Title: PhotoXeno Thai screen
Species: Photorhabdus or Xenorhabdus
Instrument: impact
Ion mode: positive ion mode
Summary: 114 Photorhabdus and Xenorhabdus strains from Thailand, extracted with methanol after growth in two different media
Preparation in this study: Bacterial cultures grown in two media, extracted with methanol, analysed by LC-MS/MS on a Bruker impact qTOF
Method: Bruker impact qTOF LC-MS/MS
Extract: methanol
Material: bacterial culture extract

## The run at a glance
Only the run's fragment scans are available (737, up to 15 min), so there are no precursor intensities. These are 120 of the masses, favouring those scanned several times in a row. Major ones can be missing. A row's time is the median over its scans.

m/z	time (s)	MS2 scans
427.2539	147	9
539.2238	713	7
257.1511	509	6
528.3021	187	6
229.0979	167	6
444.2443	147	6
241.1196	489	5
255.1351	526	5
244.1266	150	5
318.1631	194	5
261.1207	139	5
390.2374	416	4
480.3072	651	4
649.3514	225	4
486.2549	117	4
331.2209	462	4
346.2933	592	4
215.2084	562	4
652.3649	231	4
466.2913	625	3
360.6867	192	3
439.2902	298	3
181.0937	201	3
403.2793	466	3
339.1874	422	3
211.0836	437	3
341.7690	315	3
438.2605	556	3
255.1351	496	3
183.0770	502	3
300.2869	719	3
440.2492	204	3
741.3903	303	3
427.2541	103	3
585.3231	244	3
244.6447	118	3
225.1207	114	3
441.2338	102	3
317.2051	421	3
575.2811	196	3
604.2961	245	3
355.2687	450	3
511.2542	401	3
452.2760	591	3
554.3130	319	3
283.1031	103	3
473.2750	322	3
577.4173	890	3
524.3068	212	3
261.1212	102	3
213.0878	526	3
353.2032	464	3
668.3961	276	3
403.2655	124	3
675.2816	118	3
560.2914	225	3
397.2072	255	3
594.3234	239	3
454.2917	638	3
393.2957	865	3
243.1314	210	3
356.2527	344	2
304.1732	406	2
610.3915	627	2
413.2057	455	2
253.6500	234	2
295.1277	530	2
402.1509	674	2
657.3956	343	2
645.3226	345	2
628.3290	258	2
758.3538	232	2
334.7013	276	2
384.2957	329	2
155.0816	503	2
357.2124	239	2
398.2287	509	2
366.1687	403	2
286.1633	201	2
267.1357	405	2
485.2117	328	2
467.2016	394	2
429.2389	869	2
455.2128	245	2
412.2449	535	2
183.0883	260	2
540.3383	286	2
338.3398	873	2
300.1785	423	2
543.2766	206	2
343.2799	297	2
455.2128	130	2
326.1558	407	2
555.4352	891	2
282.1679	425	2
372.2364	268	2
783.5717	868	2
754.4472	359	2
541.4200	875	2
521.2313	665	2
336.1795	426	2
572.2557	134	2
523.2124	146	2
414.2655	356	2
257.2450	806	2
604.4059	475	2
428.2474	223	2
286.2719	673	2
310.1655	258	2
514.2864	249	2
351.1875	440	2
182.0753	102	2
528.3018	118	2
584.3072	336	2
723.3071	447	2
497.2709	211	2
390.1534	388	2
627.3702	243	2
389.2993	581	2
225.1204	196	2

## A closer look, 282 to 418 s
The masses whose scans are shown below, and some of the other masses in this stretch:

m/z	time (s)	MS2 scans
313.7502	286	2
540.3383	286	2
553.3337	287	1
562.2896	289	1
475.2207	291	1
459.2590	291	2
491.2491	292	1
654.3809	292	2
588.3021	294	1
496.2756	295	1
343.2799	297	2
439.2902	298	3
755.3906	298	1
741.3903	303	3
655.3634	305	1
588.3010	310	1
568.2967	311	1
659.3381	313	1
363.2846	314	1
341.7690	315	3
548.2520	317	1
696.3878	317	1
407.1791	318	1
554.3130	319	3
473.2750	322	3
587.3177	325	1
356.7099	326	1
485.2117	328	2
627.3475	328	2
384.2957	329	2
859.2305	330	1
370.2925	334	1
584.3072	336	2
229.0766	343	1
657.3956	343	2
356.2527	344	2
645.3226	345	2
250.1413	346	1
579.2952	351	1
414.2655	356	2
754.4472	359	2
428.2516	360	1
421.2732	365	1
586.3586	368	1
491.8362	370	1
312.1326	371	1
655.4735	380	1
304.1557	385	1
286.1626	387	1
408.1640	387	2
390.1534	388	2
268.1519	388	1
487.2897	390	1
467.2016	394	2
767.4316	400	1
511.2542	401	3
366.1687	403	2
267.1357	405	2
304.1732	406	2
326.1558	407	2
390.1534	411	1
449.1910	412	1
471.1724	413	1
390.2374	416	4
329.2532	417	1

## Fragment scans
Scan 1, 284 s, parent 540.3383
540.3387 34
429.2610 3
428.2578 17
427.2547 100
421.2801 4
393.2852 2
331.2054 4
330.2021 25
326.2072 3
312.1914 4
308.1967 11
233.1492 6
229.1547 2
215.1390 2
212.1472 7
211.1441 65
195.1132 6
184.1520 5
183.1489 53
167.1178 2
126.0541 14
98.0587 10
Ion C26H46N5O7+, likely [M+H]+ of C26H45N5O7; structure open. (p = 0.98). Likely class: Polypeptides.
Chance of each structure for C26H45N5O7 [M+H]+:
  CCC(C)C(N)C(=O)N1CCCC1C(=O)N1CCCC1C(=O)NC(CC(C)C)C(=O)NC(C(=O)O)C(C)O (0.46)
  CCC(C)C(N)C(=O)N1CCCC1C(=O)N1CCCC1C(=O)NC(C(=O)NC(C(=O)O)C(C)O)C(C)CC (in silico) (0.04)
  CC(C)CC(N)C(=O)N1CCCC1C(=O)N1CCCC1C(=O)NC(CC(C)C)C(=O)NC(C(=O)O)C(C)O (in silico) (0.03)
  other (0.47)
Peaks:
  m/z 540.3387 precursor
  m/z 421.2801 C22H37N4O4+
  m/z 312.1914 C15H26N3O4+
  m/z 308.1967 C16H26N3O3+
  m/z 233.1492 C10H21N2O4+
  m/z 211.1441 C11H19N2O2+
  m/z 195.1132 C10H15N2O2+
  m/z 183.1489 C10H19N2O+
  m/z 126.0541 C6H8NO2+
  m/z 98.0587 C5H8NO+

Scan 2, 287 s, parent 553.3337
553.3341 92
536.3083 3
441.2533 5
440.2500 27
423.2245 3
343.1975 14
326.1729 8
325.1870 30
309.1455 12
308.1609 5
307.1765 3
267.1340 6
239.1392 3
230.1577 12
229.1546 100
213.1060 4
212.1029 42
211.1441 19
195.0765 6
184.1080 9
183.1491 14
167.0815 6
Ion C26H45N6O7+, likely [M+H]+ of C26H44N6O7; structure open. (p = 1.00).
Peaks:
  m/z 553.3341 precursor
  m/z 326.1729 C15H24N3O5+
  m/z 325.1870 C15H25N4O4+
  m/z 309.1455 C15H21N2O5+
  m/z 308.1609 C15H22N3O4+
  m/z 229.1546 C11H21N2O3+
  m/z 212.1029 C9H14N3O3+
  m/z 211.1441 C11H19N2O2+
  m/z 195.0765 C9H11N2O3+
  m/z 184.1080 C8H14N3O2+
  m/z 183.1491 C10H19N2O+
  m/z 167.0815 C8H11N2O2+

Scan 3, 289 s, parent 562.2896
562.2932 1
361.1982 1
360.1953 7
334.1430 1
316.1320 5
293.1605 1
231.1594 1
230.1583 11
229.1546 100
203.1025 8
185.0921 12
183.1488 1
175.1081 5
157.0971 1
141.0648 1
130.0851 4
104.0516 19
Ion C24H44N5O8S+, likely [M+H]+ of C24H43N5O8S; structure open. (p = 0.91).
Peaks:
  m/z 562.2932 precursor
  m/z 316.1320 C13H22N3O4S+
  m/z 229.1546 C11H21N2O3+
  m/z 203.1025 C8H15N2O4+
  m/z 185.0921 C8H13N2O3+
  m/z 175.1081 C7H15N2O3+
  m/z 104.0516 C4H10NS+

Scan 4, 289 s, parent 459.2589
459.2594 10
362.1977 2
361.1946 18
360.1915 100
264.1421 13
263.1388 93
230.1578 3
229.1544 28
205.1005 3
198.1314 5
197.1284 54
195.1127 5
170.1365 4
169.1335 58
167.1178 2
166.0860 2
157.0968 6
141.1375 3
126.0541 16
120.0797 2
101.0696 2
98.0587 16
Ion C24H35N4O5+, likely [M+H]+ of C24H34N4O5; structure open. (p = 1.00). Likely class: Polypeptides.
Chance of each structure for C24H34N4O5 [M+H]+:
  CC(C)C(N)C(=O)N1CCCC1C(=O)N1CCCC1C(=O)NC(Cc1ccccc1)C(=O)O (in silico) (0.23)
  other (0.77)
Peaks:
  m/z 459.2594 precursor
  m/z 360.1915 C19H26N3O4+ (C5H9NO lost)
  m/z 229.1544 C11H21N2O3+
  m/z 197.1284 C10H17N2O2+
  m/z 195.1127 C10H15N2O2+
  m/z 169.1335 C9H17N2O+
  m/z 157.0968 C7H13N2O2+
  m/z 126.0541 C6H8NO2+
  m/z 98.0587 C5H8NO+

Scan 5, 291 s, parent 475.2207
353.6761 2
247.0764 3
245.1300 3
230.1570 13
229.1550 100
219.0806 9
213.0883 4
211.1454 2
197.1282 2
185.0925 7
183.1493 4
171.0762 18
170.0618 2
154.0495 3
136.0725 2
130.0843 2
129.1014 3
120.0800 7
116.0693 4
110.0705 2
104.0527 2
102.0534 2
Composition C20H35N4O7S+; not identified further. (p = 1.00).
Peaks:
  m/z 185.0925 C8H13N2O3+
  m/z 183.1493 C10H19N2O+
  m/z 171.0762 C7H11N2O3+
  m/z 116.0693 C5H10NO2+

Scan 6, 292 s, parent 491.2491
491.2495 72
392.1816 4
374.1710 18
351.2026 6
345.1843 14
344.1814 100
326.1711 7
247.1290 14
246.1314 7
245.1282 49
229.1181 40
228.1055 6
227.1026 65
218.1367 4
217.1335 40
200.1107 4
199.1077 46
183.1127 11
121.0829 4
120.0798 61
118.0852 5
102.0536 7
Ion C24H35N4O7+, likely [M+H]+ of C24H34N4O7; structure open. (p = 0.98).
Chance of each structure for C24H34N4O7 [M+H]+:
  CC(C)C(NC(=O)C(CCC(=O)O)NC(=O)C1CCCN1C(=O)C(N)Cc1ccccc1)C(=O)O (in silico) (0.23)
  other (0.77)
Peaks:
  m/z 491.2495 precursor
  m/z 392.1816 C19H26N3O6+ (C5H9NO lost)
  m/z 374.1710 C19H24N3O5+
  m/z 229.1181 C10H17N2O4+
  m/z 227.1026 C10H15N2O4+
  m/z 217.1335 C13H17N2O+
  m/z 199.1077 C9H15N2O3+
  m/z 183.1127 C9H15N2O2+
  m/z 118.0852 C5H12NO2+
  m/z 102.0536 C4H8NO2+

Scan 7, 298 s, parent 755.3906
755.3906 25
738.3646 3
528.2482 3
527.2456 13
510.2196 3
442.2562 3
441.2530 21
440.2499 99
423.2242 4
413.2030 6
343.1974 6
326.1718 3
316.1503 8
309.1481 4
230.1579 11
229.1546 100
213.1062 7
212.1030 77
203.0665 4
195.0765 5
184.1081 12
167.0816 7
Ion C33H55N8O12+, likely [M+H]+ of C33H54N8O12; structure open. (p = 0.97).
Peaks:
  m/z 755.3906 precursor
  m/z 229.1546 C11H21N2O3+
  m/z 212.1030 C9H14N3O3+
  m/z 195.0765 C9H11N2O3+
  m/z 184.1081 C8H14N3O2+
  m/z 167.0816 C8H11N2O2+

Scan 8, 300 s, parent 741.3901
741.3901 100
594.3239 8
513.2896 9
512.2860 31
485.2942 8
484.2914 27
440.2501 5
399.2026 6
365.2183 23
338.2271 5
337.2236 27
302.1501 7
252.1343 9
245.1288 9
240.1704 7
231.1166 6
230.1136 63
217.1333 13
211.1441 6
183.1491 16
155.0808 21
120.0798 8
Ion C36H53N8O9+, likely [M+H]+ of C36H52N8O9; structure open. (p = 0.99).
Chance of each structure for C36H52N8O9 [M+H]+:
  CCC(C)C(NC(=O)C1CCCN1C(=O)CNC(=O)C1CCCN1C(=O)C(N)Cc1ccccc1)C(=O)N1CCCC1C(=O)NC(CC(N)=O)C(=O)O (0.48)
  other (0.52)
Peaks:
  m/z 741.3901 precursor
  m/z 240.1704 C12H22N3O2+
  m/z 217.1333 C13H17N2O+
  m/z 211.1441 C11H19N2O2+
  m/z 183.1491 C10H19N2O+
  m/z 155.0808 C7H11N2O2+

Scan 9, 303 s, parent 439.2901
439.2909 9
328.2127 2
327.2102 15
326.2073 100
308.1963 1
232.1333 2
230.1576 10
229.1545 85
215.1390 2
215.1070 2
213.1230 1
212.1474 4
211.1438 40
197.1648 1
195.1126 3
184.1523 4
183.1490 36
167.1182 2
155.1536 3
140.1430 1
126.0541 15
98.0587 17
Ion C22H39N4O5+, likely [M+H]+ of C22H38N4O5; structure open. (p = 0.99). Likely class: Polypeptides.
Chance of each structure for C22H38N4O5 [M+H]+:
  CC(C)CC(N)C(=O)N1CCCC1C(=O)N1CCCC1C(=O)NC(CC(C)C)C(=O)O (0.09)
  CCC(C)C(N)C(=O)N1CCCC1C(=O)N1CCCC1C(=O)NC(CC(C)C)C(=O)O (in silico) (0.07)
  CCC(C)C(NC(=O)C1CCCN1C(=O)C1CCCN1C(=O)C(N)CC(C)C)C(=O)O (in silico) (0.04)
  CCC(C)C(N)C(=O)N1CCCC1C(=O)N1CCCC1C(=O)NC(C(=O)O)C(C)CC (in silico) (0.04)
  other (0.76)
Peaks:
  m/z 439.2909 precursor
  m/z 229.1545 C11H21N2O3+
  m/z 211.1438 C11H19N2O2+
  m/z 183.1490 C10H19N2O+
  m/z 126.0541 C6H8NO2+
  m/z 98.0587 C5H8NO+

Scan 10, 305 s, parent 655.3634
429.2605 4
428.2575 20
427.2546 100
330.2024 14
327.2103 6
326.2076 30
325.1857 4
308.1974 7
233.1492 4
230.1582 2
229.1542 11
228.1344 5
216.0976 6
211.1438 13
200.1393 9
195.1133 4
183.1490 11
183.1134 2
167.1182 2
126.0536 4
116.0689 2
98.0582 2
Ion C30H51N6O10+, likely [M+H]+ of C30H50N6O10; structure open. (p = 0.96). Likely class: Polypeptides.
Peaks:
  m/z 229.1542 C11H21N2O3+
  m/z 216.0976 C8H14N3O4+
  m/z 211.1438 C11H19N2O2+
  m/z 200.1393 C9H18N3O2+
  m/z 195.1133 C10H15N2O2+
  m/z 183.1490 C10H19N2O+

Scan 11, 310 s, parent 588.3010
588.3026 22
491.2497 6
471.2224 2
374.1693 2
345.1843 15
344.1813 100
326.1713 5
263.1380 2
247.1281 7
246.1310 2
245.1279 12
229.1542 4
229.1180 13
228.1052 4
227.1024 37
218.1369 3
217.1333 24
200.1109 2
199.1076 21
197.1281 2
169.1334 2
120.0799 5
Ion C29H42N5O8+, likely [M+H]+ of C29H41N5O8; structure open. (p = 0.99).
Chance of each structure for C29H41N5O8 [M+H]+:
  CC(C)C(NC(=O)C(CCC(=O)O)NC(=O)C1CCCN1C(=O)C(Cc1ccccc1)NC(=O)C1CCCN1)C(=O)O (in silico) (0.18)
  CC(C)C(NC(=O)C(CCC(=O)O)NC(=O)C1CCCN1C(=O)C1CCCN1C(=O)C(N)Cc1ccccc1)C(=O)O (in silico) (0.03)
  other (0.79)
Peaks:
  m/z 588.3026 precursor
  m/z 491.2497 C24H35N4O7+ (C5H7NO lost)
  m/z 247.1281 C10H19N2O5+
  m/z 245.1279 C14H17N2O2+
  m/z 229.1180 C10H17N2O4+
  m/z 227.1024 C10H15N2O4+
  m/z 217.1333 C13H17N2O+
  m/z 199.1076 C9H15N2O3+

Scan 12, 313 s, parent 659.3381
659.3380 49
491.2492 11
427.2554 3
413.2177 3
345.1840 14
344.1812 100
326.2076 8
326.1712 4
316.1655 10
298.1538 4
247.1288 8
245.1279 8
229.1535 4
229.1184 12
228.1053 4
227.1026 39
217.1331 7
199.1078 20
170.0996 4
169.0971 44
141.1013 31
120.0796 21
Ion C32H47N6O9+, likely [M+H]+ of C32H46N6O9; structure open. (p = 1.00). Likely class: Carboxylic acids and derivatives.
Chance of each structure for C32H46N6O9 [M+H]+:
  CC(N)C(=O)N1CCCC1C(=O)NC(Cc1ccccc1)C(=O)N1CCCC1C(=O)NC(CCC(=O)O)C(=O)NC(C(=O)O)C(C)C (in silico) (0.23)
  other (0.77)
Peaks:
  m/z 659.3380 precursor
  m/z 245.1279 C14H17N2O2+
  m/z 217.1331 C13H17N2O+
  m/z 199.1078 C9H15N2O3+
  m/z 169.0971 C8H13N2O2+
  m/z 141.1013 C7H13N2O+

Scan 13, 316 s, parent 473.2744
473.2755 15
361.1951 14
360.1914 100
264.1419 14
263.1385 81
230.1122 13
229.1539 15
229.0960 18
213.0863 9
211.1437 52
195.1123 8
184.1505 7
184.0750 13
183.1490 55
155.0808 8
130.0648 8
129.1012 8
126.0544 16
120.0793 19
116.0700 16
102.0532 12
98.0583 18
Ion C25H37N4O5+, likely [M+H]+ of C25H36N4O5; structure open. (p = 0.94). Likely class: Polypeptides.
Chance of each structure for C25H36N4O5 [M+H]+:
  CCC(C)C(N)C(=O)N1CCCC1C(=O)N1CCCC1C(=O)NC(Cc1ccccc1)C(=O)O (in silico) (0.06)
  CC(C)CC(N)C(=O)N1CCCC1C(=O)N1CCCC1C(=O)NC(Cc1ccccc1)C(=O)O (in silico) (0.05)
  other (0.89)
Peaks:
  m/z 473.2755 precursor
  m/z 230.1122 C9H16N3O4+
  m/z 229.1539 C11H21N2O3+
  m/z 229.0960 C13H13N2O2+
  m/z 213.0863 C9H13N2O4+
  m/z 211.1437 C11H19N2O2+
  m/z 195.1123 C10H15N2O2+
  m/z 184.0750 C12H10NO+
  m/z 183.1490 C10H19N2O+
  m/z 155.0808 C7H11N2O2+
  m/z 130.0648 C9H8N+
  m/z 129.1012 C6H13N2O+
  m/z 126.0544 C6H8NO2+
  m/z 116.0700 C5H10NO2+
  m/z 102.0532 C4H8NO2+

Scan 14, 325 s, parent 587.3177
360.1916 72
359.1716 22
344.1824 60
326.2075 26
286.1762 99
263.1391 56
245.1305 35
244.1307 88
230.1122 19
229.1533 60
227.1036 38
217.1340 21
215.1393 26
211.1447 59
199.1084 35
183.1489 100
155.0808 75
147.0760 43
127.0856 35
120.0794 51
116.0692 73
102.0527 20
Ion C29H43N6O7+, likely [M+H]+ of C29H42N6O7; structure open. (p = 0.92). Likely class: Polypeptides.
Chance of each structure for C29H42N6O7 [M+H]+:
  CC(C)CC(NC(=O)C1CCCN1C(=O)C(Cc1ccccc1)NC(=O)C1CCCN1C(=O)CN)C(=O)NCC(=O)O (in silico) (0.09)
  CCC(C)C(NC(=O)C1CCCN1C(=O)C(Cc1ccccc1)NC(=O)C1CCCN1C(=O)CN)C(=O)NCC(=O)O (in silico) (0.03)
  other (0.88)
Peaks:
  m/z 359.1716 C18H23N4O4+
  m/z 245.1305 C19H17+
  m/z 244.1307 C15H18NO2+
  m/z 230.1122 C9H16N3O4+
  m/z 229.1533 C11H21N2O3+
  m/z 217.1340 C13H17N2O+
  m/z 183.1489 C10H19N2O+
  m/z 155.0808 C7H11N2O2+
  m/z 147.0760 C5H11N2O3+
  m/z 127.0856 C6H11N2O+
  m/z 116.0692 C5H10NO2+

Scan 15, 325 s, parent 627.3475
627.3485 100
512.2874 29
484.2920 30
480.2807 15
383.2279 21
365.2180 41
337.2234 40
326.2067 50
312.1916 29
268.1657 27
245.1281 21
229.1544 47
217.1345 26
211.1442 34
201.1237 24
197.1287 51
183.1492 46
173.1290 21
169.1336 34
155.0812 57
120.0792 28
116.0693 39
Ion C32H47N6O7+, likely [M+H]+ of C32H46N6O7; structure open. (p = 0.98).
Chance of each structure for C32H46N6O7 [M+H]+:
  Isoleucine, L-prolyl-phenylalanyl-prolylglycyl-prolyl-, CCC(C)C(NC(=O)C1CCCN1C(=O)CNC(=O)C1CCCN1C(=O)C(Cc1ccccc1)NC(=O)C1CCCN1)C(=O)O (0.20)
  CC(C)CC(NC(=O)C1CCCN1C(=O)CNC(=O)C1CCCN1C(=O)C(N)Cc1ccccc1)C(=O)N1CCCC1C(=O)O (in silico) (0.04)
  other (0.76)
Peaks:
  m/z 627.3485 precursor
  m/z 512.2874 C27H38N5O5+
  m/z 229.1544 C11H21N2O3+
  m/z 217.1345 C13H17N2O+
  m/z 211.1442 C11H19N2O2+
  m/z 201.1237 C9H17N2O3+
  m/z 197.1287 C10H17N2O2+
  m/z 183.1492 C10H19N2O+
  m/z 173.1290 C8H17N2O2+
  m/z 169.1336 C9H17N2O+
  m/z 155.0812 C7H11N2O2+
  m/z 116.0693 C5H10NO2+

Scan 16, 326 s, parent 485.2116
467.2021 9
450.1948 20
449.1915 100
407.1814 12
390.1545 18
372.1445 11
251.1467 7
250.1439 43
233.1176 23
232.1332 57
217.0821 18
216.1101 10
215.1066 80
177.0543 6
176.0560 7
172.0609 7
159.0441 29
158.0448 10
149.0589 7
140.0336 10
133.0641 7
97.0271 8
Ion C22H33N2O10+, likely [M+H]+ of C22H32N2O10; structure open. (p = 0.99).
Chance of each structure for C22H32N2O10 [M+H]+:
  CC(=O)NC(CC(=O)O)C(O)C(O)C(=O)NC(CC(C)C)C(O)Cc1cccc(O)c1C(=O)O (in silico) (0.18)
  other (0.82)
Peaks:
  m/z 467.2021 C22H31N2O9+ (H2O lost)
  m/z 449.1915 C22H29N2O8+ (2 H2O lost)
  m/z 407.1814 C20H27N2O7+ (C2H6O3 lost)
  m/z 390.1545 C20H24NO7+
  m/z 372.1445 C20H22NO6+
  m/z 250.1439 C14H20NO3+
  m/z 233.1176 C14H17O3+
  m/z 232.1332 C14H18NO2+
  m/z 215.1066 C14H15O2+
  m/z 177.0543 C10H9O3+
  m/z 176.0560 C6H10NO5+
  m/z 172.0609 C7H10NO4+
  m/z 159.0441 C10H7O2+
  m/z 158.0448 C6H8NO4+
  m/z 149.0589 C9H9O2+
  m/z 140.0336 C6H6NO3+
  m/z 133.0641 C9H9O+
  m/z 97.0271 C5H5O2+

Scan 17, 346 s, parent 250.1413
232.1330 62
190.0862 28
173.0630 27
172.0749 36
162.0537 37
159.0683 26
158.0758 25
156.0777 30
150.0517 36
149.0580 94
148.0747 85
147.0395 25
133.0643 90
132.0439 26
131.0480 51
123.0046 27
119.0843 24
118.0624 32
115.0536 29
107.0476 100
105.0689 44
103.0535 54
Composition C14H20NO3+; not identified further. (p = 0.97).
Peaks:
  m/z 232.1330 C14H18NO2+ (H2O lost)
  m/z 190.0862 C11H12NO2+ (C3H8O lost)
  m/z 172.0749 C11H10NO+
  m/z 162.0537 C9H8NO2+ (C5H12O lost)
  m/z 149.0580 C9H9O2+
  m/z 148.0747 C9H10NO+
  m/z 133.0643 C9H9O+
  m/z 132.0439 C8H6NO+
  m/z 131.0480 C9H7O+
  m/z 119.0843 C9H11+
  m/z 115.0536 C9H7+
  m/z 107.0476 C7H7O+
  m/z 105.0689 C8H9+
  m/z 103.0535 C8H7+

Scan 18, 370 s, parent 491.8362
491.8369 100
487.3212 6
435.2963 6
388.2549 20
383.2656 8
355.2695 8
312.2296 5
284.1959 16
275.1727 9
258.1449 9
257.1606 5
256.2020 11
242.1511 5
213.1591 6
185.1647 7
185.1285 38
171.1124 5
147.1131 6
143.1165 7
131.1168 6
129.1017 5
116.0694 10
Fragments with one fitting formula: 116.0694 C5H10NO2+. Formula: undetermined. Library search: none.

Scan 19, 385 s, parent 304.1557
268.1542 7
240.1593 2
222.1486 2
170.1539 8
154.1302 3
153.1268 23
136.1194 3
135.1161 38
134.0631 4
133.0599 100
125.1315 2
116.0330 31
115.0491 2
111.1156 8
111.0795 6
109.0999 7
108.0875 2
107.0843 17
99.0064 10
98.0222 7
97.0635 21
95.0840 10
Fragments with one fitting formula: 116.0330 C4H6NO3+, 111.1156 C8H15+. Formula: undetermined. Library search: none.

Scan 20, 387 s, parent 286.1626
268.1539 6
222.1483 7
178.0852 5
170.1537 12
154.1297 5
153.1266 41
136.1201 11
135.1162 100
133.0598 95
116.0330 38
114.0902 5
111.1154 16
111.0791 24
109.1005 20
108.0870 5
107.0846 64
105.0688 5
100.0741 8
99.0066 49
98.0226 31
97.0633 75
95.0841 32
Composition C14H24NO5+; not identified further. This ion alone may not settle the call. (p = 0.96).
Peaks:
  m/z 268.1539 C14H22NO4+ (H2O lost)
  m/z 222.1483 C13H20NO2+ (CH2O2 + H2O lost)
  m/z 170.1537 C10H20NO+
  m/z 153.1266 C10H17O+
  m/z 135.1162 C10H15+
  m/z 116.0330 C4H6NO3+
  m/z 114.0902 C6H12NO+
  m/z 111.1154 C8H15+
  m/z 111.0791 C7H11O+
  m/z 109.1005 C8H13+
  m/z 107.0846 C8H11+
  m/z 105.0688 C8H9+
  m/z 100.0741 C5H10NO+
  m/z 99.0066 C4H3O3+
  m/z 98.0226 C4H4NO2+
  m/z 97.0633 C6H9O+
  m/z 95.0841 C7H11+

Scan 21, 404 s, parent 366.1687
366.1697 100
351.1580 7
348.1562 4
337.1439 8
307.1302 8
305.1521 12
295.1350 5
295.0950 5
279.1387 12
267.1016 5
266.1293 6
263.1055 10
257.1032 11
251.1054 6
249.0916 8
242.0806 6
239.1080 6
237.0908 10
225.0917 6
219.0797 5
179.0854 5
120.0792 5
Likely metal adduct ion. (p = 0.57)

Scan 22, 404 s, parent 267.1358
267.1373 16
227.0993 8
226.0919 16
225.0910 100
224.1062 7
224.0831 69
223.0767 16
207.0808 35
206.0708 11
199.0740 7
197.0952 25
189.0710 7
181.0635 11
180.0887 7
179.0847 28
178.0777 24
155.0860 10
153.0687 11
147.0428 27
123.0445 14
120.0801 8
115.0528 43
Reads as calcium adduct ion (CaC9H25NO5+). (p = 0.60)

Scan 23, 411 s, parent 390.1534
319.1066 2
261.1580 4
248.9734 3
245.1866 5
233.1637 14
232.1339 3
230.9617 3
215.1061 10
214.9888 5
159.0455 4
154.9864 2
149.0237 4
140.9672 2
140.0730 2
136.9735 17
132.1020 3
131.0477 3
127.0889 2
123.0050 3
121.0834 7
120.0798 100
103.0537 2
Ion C20H24NO7+, likely [M+H]+ of C20H23NO7; structure open. A better scan would help confirm this. (p = 0.70).
Chance of each structure for C20H23NO7 [M+H]+:
  AI-77-F, CC(C)CC(NC(=O)C(O)C1C=CC(=O)O1)C1Cc2cccc(O)c2C(=O)O1 (0.27)
  other (0.73)
Peaks:
  m/z 215.1061 C14H15O2+
  m/z 149.0237 C8H5O3+

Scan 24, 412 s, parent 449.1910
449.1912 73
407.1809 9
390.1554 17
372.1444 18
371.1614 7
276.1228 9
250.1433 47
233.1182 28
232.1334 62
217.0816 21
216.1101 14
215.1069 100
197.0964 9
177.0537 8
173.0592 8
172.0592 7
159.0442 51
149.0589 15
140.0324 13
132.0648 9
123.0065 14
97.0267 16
[M+H]+ of C22H28N2O8; a weak lead is CC(=O)NC1CC(=O)OC1C(O)C(=O)NC(CC(C)C)C1Cc2cccc(O)c2C(=O)O1 or something close to it. (p = 0.52).
Chance of each structure for C22H28N2O8 [M+H]+:
  CC(=O)NC1CC(=O)OC1C(O)C(=O)NC(CC(C)C)C1Cc2cccc(O)c2C(=O)O1 (0.42)
  other (0.58)
Peaks:
  m/z 449.1912 precursor
  m/z 407.1809 C20H27N2O7+ (C2H2O lost)
  m/z 390.1554 C20H24NO7+ (C2H5NO lost)
  m/z 372.1444 C20H22NO6+ (C2H7NO2 lost)
  m/z 371.1614 C20H23N2O5+ (C2H6O3 lost)
  m/z 276.1228 C15H18NO4+
  m/z 250.1433 C14H20NO3+
  m/z 232.1334 C14H18NO2+
  m/z 217.0816 C8H13N2O5+
  m/z 215.1069 C14H15O2+
  m/z 197.0964 C14H13O+
  m/z 177.0537 C10H9O3+
  m/z 173.0592 C11H9O2+
  m/z 172.0592 C7H10NO4+
  m/z 159.0442 C10H7O2+
  m/z 149.0589 C9H9O2+
  m/z 140.0324 C6H6NO3+
  m/z 132.0648 C5H10NO3+
  m/z 97.0267 C5H5O2+

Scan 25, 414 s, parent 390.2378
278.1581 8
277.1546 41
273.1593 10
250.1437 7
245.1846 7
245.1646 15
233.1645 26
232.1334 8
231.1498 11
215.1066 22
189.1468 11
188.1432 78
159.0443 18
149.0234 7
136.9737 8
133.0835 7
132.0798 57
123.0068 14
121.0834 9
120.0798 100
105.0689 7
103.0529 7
Best ion formula, uncertain: C21H32N3O4+. (p = 0.78).
Peaks:
  m/z 273.1593 C16H21N2O2+
  m/z 250.1437 C14H20NO3+
  m/z 245.1846 C12H25N2O3+
  m/z 245.1646 C15H21N2O+
  m/z 233.1645 C14H21N2O+
  m/z 232.1334 C14H18NO2+
  m/z 231.1498 C14H19N2O+
  m/z 215.1066 C14H15O2+
  m/z 188.1432 C13H18N+
  m/z 159.0443 C10H7O2+
  m/z 149.0234 C8H5O3+
  m/z 132.0798 C9H10N+
  m/z 105.0689 C8H9+
  m/z 103.0529 C8H7+

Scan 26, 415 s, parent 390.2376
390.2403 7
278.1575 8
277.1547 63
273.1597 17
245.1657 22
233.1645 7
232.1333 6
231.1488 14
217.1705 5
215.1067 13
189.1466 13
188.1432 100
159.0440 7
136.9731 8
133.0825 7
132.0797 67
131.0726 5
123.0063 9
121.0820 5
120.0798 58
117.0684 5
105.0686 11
Best ion formula, uncertain: C21H32N3O4+. (p = 0.78).
Peaks:
  m/z 390.2403 precursor
  m/z 273.1597 C16H21N2O2+
  m/z 245.1657 C15H21N2O+
  m/z 233.1645 C14H21N2O+
  m/z 232.1333 C14H18NO2+
  m/z 231.1488 C14H19N2O+
  m/z 217.1705 C14H21N2+
  m/z 215.1067 C14H15O2+
  m/z 188.1432 C13H18N+
  m/z 159.0440 C10H7O2+
  m/z 132.0797 C9H10N+
  m/z 117.0684 C9H9+
  m/z 105.0686 C8H9+

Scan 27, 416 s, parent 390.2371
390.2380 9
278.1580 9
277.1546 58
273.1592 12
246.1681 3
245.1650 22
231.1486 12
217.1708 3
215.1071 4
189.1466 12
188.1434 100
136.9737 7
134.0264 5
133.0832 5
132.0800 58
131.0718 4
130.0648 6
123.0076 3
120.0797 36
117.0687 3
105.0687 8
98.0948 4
Best ion formula, uncertain: C21H32N3O4+. (p = 0.78).
Peaks:
  m/z 390.2380 precursor
  m/z 273.1592 C16H21N2O2+
  m/z 245.1650 C15H21N2O+
  m/z 231.1486 C14H19N2O+
  m/z 188.1434 C13H18N+
  m/z 132.0800 C9H10N+
  m/z 130.0648 C9H8N+
  m/z 105.0687 C8H9+
  m/z 98.0948 C6H12N+

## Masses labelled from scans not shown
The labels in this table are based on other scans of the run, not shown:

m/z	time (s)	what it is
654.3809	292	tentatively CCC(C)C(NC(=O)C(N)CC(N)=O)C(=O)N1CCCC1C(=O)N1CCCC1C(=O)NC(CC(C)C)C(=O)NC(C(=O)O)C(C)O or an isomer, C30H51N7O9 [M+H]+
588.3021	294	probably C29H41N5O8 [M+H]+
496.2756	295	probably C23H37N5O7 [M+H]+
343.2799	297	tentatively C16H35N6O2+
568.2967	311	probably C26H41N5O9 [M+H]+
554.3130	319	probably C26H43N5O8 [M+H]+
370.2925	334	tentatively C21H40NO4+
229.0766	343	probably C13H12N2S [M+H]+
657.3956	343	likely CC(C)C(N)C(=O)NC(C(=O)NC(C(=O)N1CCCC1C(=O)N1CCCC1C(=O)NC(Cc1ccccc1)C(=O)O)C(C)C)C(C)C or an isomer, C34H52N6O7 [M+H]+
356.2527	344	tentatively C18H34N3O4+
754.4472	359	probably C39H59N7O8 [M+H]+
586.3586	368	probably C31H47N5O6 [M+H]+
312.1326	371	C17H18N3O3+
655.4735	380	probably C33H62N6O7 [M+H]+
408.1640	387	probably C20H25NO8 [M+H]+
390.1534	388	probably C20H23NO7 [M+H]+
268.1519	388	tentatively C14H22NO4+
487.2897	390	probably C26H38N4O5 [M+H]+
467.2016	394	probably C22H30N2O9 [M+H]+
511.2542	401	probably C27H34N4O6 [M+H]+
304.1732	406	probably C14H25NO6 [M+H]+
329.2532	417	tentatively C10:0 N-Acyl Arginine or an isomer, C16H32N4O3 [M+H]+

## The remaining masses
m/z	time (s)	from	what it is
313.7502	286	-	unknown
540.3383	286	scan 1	probably C26H45N5O7 [M+H]+
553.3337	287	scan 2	probably C26H44N6O7 [M+H]+
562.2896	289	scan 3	probably C24H43N5O8S [M+H]+
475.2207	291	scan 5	C20H35N4O7S+
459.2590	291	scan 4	probably C24H34N4O5 [M+H]+
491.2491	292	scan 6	probably C24H34N4O7 [M+H]+
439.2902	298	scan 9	probably C22H38N4O5 [M+H]+
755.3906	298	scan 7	probably C33H54N8O12 [M+H]+
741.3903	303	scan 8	probably C36H52N8O9 [M+H]+
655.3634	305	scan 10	probably C30H50N6O10 [M+H]+
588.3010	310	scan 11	probably C29H41N5O8 [M+H]+
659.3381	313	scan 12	probably C32H46N6O9 [M+H]+
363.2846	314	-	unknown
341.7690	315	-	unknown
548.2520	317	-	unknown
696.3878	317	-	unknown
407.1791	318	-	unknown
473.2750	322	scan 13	probably C25H36N4O5 [M+H]+
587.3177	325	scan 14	probably C29H42N6O7 [M+H]+
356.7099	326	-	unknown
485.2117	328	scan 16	probably C22H32N2O10 [M+H]+
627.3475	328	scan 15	probably C32H46N6O7 [M+H]+
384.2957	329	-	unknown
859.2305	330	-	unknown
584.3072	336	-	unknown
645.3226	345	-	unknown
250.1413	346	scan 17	C14H20NO3+
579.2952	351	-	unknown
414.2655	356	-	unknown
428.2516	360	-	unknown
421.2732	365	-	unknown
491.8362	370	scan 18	unknown
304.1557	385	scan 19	unknown
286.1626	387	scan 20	probably C14H24NO5+
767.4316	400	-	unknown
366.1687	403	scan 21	probably a metal adduct ion
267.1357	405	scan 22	probably a calcium adduct ion
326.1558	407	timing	probably [M+Na]+ of the molecule that gives 304.1732 (C14H25NO6)
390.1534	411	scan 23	probably C20H23NO7 [M+H]+
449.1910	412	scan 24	tentatively CC(=O)NC1CC(=O)OC1C(O)C(=O)NC(CC(C)C)C1Cc2cccc(O)c2C(=O)O1 or an isomer, C22H28N2O8 [M+H]+
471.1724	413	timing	probably [M+Na]+ of the molecule that gives 449.1910 (C22H28N2O8)
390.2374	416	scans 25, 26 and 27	tentatively C21H32N3O4+

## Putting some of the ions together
- At 406 s, 2 masses probably come from one molecule, C14H25NO6: 304.1732 [M+H]+ and 326.1558 [M+Na]+.
- At 412 s, 2 masses probably come from one molecule, tentatively CC(=O)NC1CC(=O)OC1C(O)C(=O)NC(CC(C)C)C1Cc2cccc(O)c2C(=O)O1 or an isomer (C22H28N2O8): 449.1910 [M+H]+ and 471.1724 [M+Na]+.